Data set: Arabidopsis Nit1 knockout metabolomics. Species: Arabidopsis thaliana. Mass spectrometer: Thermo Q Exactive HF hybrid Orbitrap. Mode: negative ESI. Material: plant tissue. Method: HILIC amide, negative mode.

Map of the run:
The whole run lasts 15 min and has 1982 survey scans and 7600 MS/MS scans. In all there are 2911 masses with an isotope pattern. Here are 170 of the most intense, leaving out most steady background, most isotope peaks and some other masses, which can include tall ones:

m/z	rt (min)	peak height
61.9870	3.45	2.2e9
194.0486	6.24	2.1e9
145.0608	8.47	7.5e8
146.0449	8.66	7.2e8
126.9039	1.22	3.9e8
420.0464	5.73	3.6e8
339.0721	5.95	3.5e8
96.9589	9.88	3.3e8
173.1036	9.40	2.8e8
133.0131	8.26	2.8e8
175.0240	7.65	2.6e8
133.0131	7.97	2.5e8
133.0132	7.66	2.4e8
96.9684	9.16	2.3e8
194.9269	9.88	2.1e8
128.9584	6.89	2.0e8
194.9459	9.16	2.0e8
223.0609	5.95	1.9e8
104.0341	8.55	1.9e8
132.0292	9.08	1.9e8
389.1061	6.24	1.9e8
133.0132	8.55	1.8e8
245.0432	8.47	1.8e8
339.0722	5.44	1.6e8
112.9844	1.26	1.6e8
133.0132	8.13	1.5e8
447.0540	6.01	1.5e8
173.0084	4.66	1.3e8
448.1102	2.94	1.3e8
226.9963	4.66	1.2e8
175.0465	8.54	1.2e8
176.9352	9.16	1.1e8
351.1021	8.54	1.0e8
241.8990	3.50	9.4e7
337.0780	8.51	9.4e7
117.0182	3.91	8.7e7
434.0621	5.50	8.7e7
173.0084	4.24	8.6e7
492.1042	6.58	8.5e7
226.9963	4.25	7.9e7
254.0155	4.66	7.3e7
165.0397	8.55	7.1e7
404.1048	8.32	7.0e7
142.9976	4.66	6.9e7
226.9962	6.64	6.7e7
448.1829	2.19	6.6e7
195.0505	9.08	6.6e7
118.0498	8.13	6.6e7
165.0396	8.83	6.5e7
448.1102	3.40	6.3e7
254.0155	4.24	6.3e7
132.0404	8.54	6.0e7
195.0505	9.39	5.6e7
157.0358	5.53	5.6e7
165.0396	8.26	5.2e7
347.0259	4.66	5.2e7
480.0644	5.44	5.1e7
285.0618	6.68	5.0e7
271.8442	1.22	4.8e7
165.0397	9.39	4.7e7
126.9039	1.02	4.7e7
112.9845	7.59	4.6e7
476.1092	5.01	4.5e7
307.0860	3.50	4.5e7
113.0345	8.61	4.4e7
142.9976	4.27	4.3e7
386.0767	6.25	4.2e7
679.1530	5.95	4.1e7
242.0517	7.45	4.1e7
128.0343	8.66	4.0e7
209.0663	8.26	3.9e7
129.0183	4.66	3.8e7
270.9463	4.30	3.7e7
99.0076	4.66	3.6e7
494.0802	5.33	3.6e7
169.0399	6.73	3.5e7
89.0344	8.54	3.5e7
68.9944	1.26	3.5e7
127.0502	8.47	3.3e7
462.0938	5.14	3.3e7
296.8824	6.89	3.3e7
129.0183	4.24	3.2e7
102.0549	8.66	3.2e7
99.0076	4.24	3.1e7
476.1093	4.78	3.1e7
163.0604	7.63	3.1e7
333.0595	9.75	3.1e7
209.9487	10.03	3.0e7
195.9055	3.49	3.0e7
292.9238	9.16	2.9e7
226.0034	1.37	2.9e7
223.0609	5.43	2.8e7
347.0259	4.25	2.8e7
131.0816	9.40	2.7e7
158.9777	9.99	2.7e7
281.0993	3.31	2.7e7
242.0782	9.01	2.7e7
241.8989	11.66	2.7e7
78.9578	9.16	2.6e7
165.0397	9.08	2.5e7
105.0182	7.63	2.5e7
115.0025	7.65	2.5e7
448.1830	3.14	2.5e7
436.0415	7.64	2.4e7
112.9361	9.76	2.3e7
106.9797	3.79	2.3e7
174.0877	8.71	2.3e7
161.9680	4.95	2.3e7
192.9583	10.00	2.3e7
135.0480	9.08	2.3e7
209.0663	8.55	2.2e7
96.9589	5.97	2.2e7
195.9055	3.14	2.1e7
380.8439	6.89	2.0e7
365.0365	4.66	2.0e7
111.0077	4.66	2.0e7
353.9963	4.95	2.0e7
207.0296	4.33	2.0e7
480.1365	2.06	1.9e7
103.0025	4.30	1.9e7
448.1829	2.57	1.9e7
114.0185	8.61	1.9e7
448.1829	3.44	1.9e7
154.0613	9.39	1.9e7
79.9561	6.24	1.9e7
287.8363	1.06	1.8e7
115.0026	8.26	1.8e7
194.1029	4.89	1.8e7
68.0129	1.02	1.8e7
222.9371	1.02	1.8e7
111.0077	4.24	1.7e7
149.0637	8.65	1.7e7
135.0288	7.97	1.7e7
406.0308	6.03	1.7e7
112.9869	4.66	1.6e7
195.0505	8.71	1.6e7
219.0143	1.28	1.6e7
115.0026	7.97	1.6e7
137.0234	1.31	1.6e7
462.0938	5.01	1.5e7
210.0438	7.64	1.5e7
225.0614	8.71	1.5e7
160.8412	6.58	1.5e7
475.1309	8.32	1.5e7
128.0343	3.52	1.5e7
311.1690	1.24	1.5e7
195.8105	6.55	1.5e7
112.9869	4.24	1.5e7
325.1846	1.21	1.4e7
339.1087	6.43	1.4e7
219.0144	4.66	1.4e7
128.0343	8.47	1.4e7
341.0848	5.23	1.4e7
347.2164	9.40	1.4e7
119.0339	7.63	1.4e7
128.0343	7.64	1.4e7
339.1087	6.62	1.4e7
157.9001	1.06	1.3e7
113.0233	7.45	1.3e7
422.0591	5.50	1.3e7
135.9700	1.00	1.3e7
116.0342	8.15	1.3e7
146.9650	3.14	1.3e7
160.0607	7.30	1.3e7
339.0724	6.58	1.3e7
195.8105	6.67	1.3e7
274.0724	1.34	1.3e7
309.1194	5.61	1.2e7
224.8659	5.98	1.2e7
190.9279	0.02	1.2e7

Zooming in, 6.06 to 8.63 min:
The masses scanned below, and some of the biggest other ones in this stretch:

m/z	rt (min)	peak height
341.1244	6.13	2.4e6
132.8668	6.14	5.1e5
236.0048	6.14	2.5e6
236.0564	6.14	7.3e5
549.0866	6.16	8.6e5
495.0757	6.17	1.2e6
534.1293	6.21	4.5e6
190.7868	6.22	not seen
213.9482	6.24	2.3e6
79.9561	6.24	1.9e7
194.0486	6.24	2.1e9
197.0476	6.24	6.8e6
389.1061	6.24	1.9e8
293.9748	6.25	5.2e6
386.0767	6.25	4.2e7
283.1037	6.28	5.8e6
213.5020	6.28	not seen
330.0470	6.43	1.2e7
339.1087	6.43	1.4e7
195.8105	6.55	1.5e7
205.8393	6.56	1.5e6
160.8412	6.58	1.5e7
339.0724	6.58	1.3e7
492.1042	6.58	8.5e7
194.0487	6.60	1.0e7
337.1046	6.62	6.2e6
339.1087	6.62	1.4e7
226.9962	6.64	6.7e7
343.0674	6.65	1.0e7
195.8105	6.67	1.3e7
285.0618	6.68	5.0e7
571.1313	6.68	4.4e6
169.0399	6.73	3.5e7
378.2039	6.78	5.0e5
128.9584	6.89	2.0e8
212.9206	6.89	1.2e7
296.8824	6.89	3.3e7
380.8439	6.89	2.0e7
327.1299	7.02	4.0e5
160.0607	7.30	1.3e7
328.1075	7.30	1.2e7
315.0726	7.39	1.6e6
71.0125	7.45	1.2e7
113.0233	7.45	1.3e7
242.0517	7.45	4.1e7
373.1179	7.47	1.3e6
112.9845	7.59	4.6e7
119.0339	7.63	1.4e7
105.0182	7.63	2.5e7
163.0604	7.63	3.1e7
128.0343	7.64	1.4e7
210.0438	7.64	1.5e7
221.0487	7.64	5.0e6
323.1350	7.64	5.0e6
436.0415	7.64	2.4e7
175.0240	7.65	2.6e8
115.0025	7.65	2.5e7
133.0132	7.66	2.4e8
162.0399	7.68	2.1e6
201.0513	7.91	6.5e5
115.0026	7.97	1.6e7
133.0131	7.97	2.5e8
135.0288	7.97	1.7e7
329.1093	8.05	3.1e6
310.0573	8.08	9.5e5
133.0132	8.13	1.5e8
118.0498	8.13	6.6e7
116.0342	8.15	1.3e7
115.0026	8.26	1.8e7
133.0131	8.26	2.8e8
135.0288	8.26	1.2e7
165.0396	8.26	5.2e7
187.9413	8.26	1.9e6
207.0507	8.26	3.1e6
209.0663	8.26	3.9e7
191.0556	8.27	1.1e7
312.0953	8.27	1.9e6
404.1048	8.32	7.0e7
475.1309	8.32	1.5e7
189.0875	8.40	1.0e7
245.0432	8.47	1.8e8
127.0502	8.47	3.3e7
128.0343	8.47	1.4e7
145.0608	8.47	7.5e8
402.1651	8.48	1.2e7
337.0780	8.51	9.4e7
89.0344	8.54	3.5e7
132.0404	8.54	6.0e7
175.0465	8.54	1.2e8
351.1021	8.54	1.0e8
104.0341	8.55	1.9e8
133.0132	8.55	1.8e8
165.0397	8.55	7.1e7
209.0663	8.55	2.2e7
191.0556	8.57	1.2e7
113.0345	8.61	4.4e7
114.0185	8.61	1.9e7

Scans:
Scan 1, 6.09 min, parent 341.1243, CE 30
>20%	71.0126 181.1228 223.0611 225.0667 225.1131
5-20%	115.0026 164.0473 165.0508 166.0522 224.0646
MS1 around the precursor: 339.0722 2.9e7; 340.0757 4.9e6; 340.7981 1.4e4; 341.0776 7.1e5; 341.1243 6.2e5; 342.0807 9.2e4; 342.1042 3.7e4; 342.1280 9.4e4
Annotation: Likely formula C16H22O8 ([M-H]-, ion C16H21O8-). (p = 0.81) The spectrum may be mixed.

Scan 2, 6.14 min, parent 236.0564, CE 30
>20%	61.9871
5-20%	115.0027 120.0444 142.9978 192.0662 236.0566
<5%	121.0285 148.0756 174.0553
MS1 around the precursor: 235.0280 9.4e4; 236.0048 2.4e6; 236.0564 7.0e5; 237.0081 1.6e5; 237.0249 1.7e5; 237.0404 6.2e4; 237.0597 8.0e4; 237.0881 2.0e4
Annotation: Composition C11H10NO5-; not identified further. (p = 0.99)

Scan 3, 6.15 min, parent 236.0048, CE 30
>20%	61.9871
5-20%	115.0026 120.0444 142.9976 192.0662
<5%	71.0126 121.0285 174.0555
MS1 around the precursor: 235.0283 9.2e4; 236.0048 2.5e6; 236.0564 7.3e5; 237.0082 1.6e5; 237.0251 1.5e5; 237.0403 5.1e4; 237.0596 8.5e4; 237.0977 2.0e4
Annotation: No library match. Formula candidates: C6H6NO9-, score 0.60; C7H10NO4S2-, score 0.40. Low-mass fragments fit 142.9976 C5H3O5-, 115.0026 C4H3O4-.

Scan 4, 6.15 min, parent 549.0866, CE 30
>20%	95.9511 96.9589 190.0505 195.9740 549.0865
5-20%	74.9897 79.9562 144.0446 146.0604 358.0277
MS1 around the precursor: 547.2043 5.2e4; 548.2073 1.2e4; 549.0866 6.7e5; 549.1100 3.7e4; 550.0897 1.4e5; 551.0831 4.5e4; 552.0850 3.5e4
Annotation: Likely formula C20H26N2O12S2 ([M-H]-, ion C20H25N2O12S2-). (p = 0.72)

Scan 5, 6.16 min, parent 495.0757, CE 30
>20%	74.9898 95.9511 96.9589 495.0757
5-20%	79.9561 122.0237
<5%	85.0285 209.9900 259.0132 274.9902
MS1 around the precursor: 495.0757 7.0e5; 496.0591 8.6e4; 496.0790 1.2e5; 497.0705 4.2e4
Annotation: Likely formula C17H24N2O11S2 ([M-H]-, ion C17H23N2O11S2-). (p = 0.90).
Chance of each structure for C17H24N2O11S2 [M-H]-:
  0.15 O=C(OCCCCC(=NOS(=O)(=O)O)SC1OC(CO)C(O)C(O)C1O)c1cccnc1 (in silico)
  0.85 not listed

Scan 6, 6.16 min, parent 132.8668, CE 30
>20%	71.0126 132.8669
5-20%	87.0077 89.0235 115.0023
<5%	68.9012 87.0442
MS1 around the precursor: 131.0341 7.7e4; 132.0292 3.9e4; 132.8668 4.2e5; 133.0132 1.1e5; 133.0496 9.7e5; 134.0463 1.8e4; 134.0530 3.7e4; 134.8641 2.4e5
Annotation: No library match. Formula: undetermined. The spectrum may be mixed.

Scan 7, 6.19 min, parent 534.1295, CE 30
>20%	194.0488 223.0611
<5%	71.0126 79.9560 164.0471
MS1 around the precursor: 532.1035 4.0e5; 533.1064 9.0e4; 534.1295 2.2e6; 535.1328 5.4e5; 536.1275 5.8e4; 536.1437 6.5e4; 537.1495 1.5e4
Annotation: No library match. Formula candidates: C21H28NO13S-, score 0.57. If right, neutral C21H29NO13S, [M-H]-.

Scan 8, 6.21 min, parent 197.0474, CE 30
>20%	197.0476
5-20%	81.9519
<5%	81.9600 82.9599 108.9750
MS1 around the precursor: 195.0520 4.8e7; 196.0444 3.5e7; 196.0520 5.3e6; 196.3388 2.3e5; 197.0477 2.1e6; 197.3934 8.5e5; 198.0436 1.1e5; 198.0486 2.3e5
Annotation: Likely inorganic or metal-containing ion. (p = 0.80)

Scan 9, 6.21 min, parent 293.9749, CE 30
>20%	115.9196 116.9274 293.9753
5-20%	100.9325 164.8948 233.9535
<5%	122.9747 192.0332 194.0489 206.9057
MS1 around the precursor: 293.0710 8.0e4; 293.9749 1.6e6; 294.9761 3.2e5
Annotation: Likely inorganic or metal-containing ion. May be an in-source fragment. (p = 0.80)

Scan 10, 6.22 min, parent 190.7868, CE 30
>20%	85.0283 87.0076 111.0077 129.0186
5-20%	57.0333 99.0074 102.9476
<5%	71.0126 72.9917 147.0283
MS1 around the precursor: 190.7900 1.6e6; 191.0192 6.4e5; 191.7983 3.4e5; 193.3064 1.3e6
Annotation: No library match. Formula: undetermined.

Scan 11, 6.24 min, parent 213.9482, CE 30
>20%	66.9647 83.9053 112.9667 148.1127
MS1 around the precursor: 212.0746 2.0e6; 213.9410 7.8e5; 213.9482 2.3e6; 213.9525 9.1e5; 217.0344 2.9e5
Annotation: Likely inorganic or metal-containing ion. (p = 0.65)

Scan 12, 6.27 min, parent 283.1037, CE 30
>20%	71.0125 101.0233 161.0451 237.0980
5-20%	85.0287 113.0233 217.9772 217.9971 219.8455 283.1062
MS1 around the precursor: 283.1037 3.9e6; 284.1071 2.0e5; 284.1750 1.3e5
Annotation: Composition C10H19O9-; not identified further. (p = 1.00)

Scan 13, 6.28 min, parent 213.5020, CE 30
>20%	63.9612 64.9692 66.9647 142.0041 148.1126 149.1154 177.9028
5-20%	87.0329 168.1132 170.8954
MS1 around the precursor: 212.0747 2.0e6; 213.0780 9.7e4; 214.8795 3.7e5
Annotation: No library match. Formula: undetermined.

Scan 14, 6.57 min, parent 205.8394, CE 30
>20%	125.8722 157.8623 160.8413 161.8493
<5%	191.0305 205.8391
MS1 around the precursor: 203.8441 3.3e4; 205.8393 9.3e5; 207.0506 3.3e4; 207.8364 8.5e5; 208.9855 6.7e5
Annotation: Likely inorganic or metal-containing ion. (p = 0.80)

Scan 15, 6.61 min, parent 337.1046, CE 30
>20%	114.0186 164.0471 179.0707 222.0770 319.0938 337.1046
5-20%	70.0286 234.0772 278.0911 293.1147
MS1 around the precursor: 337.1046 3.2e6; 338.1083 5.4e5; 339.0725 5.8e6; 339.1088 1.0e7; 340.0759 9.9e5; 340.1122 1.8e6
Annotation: Likely formula C15H18N2O7 ([M-H]-, ion C15H17N2O7-). (p = 0.99).
Chance of each structure for C15H18N2O7 [M-H]-:
  0.22 COc1cc(C=CC(=O)NC(CC(N)=O)C(=O)O)cc(OC)c1O (in silico)
  0.78 not listed

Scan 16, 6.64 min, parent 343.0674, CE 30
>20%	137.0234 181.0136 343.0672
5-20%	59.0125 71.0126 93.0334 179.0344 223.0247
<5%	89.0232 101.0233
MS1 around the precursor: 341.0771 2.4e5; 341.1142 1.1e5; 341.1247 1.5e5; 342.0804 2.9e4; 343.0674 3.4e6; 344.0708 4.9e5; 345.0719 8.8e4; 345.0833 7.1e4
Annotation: Composition C14H15O10-; not identified further. (p = 0.99)

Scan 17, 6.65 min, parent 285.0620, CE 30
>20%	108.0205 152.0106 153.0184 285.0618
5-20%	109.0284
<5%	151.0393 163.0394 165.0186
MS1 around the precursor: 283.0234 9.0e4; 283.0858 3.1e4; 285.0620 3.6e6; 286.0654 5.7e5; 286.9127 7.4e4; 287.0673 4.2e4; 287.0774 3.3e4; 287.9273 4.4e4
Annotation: Composition C12H13O8-; not identified further. (p = 1.00)

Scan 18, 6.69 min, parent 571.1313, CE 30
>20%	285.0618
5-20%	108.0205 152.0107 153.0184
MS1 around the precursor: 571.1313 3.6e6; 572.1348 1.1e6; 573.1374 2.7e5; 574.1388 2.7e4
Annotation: Composition C24H27O16-; not identified further. (p = 0.92)

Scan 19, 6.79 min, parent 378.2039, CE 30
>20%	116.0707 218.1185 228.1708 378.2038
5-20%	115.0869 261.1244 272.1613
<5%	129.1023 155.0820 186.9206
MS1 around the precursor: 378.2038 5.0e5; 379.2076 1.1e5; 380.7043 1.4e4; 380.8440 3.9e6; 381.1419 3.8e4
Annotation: Composition C19H28N3O5-; not identified further. (p = 1.00)

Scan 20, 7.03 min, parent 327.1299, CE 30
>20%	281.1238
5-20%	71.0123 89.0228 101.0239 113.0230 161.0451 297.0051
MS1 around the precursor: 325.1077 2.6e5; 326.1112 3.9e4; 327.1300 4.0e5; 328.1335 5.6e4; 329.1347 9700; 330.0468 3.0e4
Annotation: Composition C12H23O10-; not identified further. (p = 1.00)

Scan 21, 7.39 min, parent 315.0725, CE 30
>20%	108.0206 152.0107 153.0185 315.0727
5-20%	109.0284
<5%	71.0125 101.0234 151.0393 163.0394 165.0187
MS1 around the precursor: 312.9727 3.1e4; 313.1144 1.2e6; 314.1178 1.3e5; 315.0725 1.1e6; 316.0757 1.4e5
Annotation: Likely formula C13H16O9 ([M-H]-, ion C13H15O9-). (p = 1.00). Likely class: Organooxygen compounds.
Chance of each structure for C13H16O9 [M-H]-:
  0.15 gentisic acid 5-O-beta-glucoside, O=C(O)c1cc(OC2OC(CO)C(O)C(O)C2O)ccc1O
  0.04 Protocatechuic acid 4-O-beta-glucoside, O=C(O)c1ccc(OC2OC(CO)C(O)C(O)C2O)c(O)c1
  0.03 2,3-dihydroxybenzoic acid 3-O-glucoside, O=C(O)c1cccc(OC2OC(CO)C(O)C(O)C2O)c1O
  0.03 2,5-dihydroxybenzoic acid 2-O-glucoside, O=C(O)c1cc(O)ccc1OC1OC(CO)C(O)C(O)C1O
  0.75 not listed

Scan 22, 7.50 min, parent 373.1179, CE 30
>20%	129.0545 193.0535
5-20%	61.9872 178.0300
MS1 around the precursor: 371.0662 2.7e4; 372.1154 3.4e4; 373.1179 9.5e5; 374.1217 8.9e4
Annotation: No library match. Formula candidates: C22H17N2O4-, score 0.16. Precursor loses C6H12O6 to 193.0535.

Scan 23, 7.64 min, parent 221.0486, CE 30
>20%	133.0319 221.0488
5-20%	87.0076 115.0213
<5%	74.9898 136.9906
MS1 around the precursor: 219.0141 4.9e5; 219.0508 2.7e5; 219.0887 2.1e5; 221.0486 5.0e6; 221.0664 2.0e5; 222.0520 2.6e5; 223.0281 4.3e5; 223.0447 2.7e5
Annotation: Ion formula probably C8H13O5S-. (p = 0.64)

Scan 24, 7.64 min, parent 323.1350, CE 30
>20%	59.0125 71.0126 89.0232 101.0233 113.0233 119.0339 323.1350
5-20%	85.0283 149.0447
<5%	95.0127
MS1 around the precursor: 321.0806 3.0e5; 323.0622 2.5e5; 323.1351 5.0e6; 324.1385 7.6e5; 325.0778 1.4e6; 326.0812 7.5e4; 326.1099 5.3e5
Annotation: Likely formula C13H24O9 ([M-H]-, ion C13H23O9-). (p = 0.97)

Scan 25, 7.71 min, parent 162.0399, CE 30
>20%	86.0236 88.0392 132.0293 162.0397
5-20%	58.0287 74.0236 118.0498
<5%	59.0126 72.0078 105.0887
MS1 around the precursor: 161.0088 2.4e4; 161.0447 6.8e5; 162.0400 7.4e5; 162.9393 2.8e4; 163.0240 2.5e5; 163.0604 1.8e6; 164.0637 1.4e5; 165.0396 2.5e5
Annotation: Likely formula C5H9NO5 ([M-H]-, ion C5H8NO5-). (p = 0.99).
Chance of each structure for C5H9NO5 [M-H]-:
  0.20 2-(2,3-dihydroxypropanoylamino)acetic acid, O=C(O)CNC(=O)C(O)CO (in silico)
  0.80 not listed

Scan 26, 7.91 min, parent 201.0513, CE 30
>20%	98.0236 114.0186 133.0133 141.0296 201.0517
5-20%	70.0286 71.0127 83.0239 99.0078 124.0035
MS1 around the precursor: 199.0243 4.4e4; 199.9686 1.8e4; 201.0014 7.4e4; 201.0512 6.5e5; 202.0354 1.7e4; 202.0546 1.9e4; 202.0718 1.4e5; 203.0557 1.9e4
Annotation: Ion formula probably C7H9N2O5-. (p = 0.82)

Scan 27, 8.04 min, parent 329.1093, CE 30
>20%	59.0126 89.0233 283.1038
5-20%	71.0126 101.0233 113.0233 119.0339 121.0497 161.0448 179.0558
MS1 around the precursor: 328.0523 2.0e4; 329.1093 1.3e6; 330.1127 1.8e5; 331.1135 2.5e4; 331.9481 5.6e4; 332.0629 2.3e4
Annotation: Composition C11H21O11-; not identified further. (p = 1.00)

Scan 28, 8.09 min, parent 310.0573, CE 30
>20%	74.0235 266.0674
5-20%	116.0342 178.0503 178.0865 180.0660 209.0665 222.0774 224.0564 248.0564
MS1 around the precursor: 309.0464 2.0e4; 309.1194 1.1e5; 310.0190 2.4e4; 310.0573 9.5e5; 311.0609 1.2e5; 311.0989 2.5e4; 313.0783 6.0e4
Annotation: Likely formula C13H13NO8 ([M-H]-, ion C13H12NO8-). (p = 0.73)

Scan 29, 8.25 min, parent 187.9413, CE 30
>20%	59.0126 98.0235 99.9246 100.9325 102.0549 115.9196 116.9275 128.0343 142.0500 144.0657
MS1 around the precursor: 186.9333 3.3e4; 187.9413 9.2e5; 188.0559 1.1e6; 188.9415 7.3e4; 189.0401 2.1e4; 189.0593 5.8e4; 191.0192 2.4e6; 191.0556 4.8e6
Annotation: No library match. Formula: undetermined. The spectrum may be mixed.

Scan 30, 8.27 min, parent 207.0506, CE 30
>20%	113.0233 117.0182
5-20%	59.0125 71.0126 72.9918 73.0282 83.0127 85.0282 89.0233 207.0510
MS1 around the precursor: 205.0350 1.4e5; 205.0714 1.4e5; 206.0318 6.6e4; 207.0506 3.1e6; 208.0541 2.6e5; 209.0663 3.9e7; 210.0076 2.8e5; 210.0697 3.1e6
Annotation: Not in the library, but it fragments like sorbosonic acid (O=C(O)C(=O)C(O)C(O)C(O)CO) offset by +14.0157 = +CH2. That gives C7H12O7 ([M-H]-). Likely change: one more CH2 (methylated form or homolog). The formula is firmer than the structure.

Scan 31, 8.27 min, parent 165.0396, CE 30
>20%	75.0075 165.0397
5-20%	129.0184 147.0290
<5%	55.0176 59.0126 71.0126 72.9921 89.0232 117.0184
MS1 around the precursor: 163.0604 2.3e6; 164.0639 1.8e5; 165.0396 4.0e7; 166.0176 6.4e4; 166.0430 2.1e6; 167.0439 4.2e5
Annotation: Composition C5H9O6-; not identified further. (p = 1.00)

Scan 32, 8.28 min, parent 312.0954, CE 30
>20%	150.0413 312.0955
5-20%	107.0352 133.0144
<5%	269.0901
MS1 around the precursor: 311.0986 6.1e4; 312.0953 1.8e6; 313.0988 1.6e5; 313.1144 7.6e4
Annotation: Likely formula C11H15N5O6 ([M-H]-, ion C11H14N5O6-). (p = 0.99)

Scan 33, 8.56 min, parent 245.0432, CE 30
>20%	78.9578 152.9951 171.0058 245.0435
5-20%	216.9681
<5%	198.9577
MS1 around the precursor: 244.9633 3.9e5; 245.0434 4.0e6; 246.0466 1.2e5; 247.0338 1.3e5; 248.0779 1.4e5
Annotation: Composition C6H14O8P-; not identified further. (p = 1.00)

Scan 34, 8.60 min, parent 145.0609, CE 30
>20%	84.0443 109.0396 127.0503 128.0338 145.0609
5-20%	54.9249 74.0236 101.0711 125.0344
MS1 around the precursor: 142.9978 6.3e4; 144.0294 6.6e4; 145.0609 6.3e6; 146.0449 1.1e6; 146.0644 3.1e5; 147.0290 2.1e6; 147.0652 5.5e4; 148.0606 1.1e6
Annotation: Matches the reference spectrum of Glutamine. Formula C5H10N2O3, ion [M-H]-, structure NC(=O)CCC(N)C(=O)O. Ambiguous: Ala-gly (CC(N)C(=O)NCC(=O)O) fits too.

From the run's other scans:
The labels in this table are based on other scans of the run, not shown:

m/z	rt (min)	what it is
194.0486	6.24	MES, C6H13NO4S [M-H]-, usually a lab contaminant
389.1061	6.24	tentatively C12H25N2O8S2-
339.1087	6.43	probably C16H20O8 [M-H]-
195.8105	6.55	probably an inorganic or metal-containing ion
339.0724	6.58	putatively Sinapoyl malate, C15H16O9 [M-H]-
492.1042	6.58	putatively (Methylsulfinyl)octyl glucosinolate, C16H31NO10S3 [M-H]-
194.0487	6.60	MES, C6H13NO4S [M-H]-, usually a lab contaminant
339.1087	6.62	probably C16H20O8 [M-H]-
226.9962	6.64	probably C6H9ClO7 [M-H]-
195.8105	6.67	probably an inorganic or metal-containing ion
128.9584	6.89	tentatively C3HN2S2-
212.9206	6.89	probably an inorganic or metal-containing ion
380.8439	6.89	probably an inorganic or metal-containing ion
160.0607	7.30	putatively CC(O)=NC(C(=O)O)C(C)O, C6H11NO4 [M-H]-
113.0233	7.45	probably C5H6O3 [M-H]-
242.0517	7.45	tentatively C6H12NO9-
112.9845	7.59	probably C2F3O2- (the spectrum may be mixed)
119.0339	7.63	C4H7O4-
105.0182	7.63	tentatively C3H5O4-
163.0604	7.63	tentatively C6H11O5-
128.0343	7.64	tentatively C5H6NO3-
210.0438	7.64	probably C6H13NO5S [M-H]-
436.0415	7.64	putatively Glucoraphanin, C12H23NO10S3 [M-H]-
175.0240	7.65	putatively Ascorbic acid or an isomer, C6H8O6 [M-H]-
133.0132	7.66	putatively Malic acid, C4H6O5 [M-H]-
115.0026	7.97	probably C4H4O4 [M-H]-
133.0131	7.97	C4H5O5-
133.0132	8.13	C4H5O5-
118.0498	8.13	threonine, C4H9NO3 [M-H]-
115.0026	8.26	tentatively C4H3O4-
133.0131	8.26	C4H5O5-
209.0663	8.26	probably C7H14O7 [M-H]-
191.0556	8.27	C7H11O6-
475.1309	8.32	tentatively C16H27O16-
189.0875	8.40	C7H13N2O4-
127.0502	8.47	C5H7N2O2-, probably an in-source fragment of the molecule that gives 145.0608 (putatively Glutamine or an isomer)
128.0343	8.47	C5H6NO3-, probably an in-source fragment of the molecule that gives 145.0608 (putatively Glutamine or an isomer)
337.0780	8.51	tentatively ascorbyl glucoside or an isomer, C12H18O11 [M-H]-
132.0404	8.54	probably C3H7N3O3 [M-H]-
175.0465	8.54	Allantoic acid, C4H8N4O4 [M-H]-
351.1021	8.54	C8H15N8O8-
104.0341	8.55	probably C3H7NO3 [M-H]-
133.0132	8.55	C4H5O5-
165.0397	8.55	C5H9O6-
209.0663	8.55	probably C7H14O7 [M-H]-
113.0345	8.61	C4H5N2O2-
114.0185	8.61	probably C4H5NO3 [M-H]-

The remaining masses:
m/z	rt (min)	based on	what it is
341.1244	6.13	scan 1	probably C16H22O8 [M-H]- (the spectrum may be mixed)
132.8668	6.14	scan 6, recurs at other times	unknown (perhaps background, or a peak's tail)
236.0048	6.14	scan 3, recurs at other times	unknown (perhaps background, or a peak's tail)
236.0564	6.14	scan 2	C11H10NO5-
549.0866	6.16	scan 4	probably C20H26N2O12S2 [M-H]-
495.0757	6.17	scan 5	probably C17H24N2O11S2 [M-H]-
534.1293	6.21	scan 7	unknown
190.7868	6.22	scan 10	unknown
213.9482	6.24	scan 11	probably an inorganic or metal-containing ion
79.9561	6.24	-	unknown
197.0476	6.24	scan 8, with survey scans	probably an isotope peak of 194.0486
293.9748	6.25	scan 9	probably an inorganic or metal-containing ion
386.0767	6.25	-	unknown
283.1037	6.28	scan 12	C10H19O9-
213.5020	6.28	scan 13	unknown
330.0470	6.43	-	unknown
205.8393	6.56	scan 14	probably an inorganic or metal-containing ion
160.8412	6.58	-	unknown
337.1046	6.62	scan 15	probably C15H18N2O7 [M-H]-
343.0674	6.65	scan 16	C14H15O10-
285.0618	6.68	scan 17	C12H13O8-
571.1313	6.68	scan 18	C24H27O16-
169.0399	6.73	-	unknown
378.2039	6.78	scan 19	C19H28N3O5-
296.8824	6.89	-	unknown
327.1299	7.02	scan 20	C12H23O10-
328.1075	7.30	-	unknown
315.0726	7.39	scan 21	probably C13H16O9 [M-H]-
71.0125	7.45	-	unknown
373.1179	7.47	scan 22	unknown
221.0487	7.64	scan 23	tentatively C8H13O5S-
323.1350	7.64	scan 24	probably C13H24O9 [M-H]-
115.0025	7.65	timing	probably [M-H-H2O]- of the molecule that gives 133.0132 (putatively Malic acid)
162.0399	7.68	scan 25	probably C5H9NO5 [M-H]-
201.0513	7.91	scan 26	tentatively C7H9N2O5-
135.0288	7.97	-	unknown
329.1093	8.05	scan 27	C11H21O11-
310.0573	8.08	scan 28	probably C13H13NO8 [M-H]-
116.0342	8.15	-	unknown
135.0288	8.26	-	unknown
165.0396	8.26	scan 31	C5H9O6-
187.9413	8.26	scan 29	unknown
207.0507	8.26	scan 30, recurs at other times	probably C7H12O7 [M-H]- (perhaps background, or a peak's tail)
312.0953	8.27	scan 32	probably C11H15N5O6 [M-H]-
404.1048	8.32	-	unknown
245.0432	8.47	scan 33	C6H14O8P-
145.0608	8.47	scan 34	putatively Glutamine or an isomer, C5H10N2O3 [M-H]-
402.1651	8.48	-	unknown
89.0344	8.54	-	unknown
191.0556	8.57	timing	probably [M-H-H2O]- of the molecule that gives 209.0663 (C7H14O7)

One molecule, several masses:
- At 7.66 min, 2 masses probably come from one molecule, putatively Malic acid (C4H6O5): 133.0132 [M-H]- and 115.0025 [M-H-H2O]-.
- At 8.47 min, 3 masses probably come from one molecule, putatively Glutamine or an isomer (C5H10N2O3): 145.0608 [M-H]-, 127.0502 fragment and 128.0343 fragment.
- At 8.55 min, 2 masses probably come from one molecule, C7H14O7: 209.0663 [M-H]- and 191.0556 [M-H-H2O]-.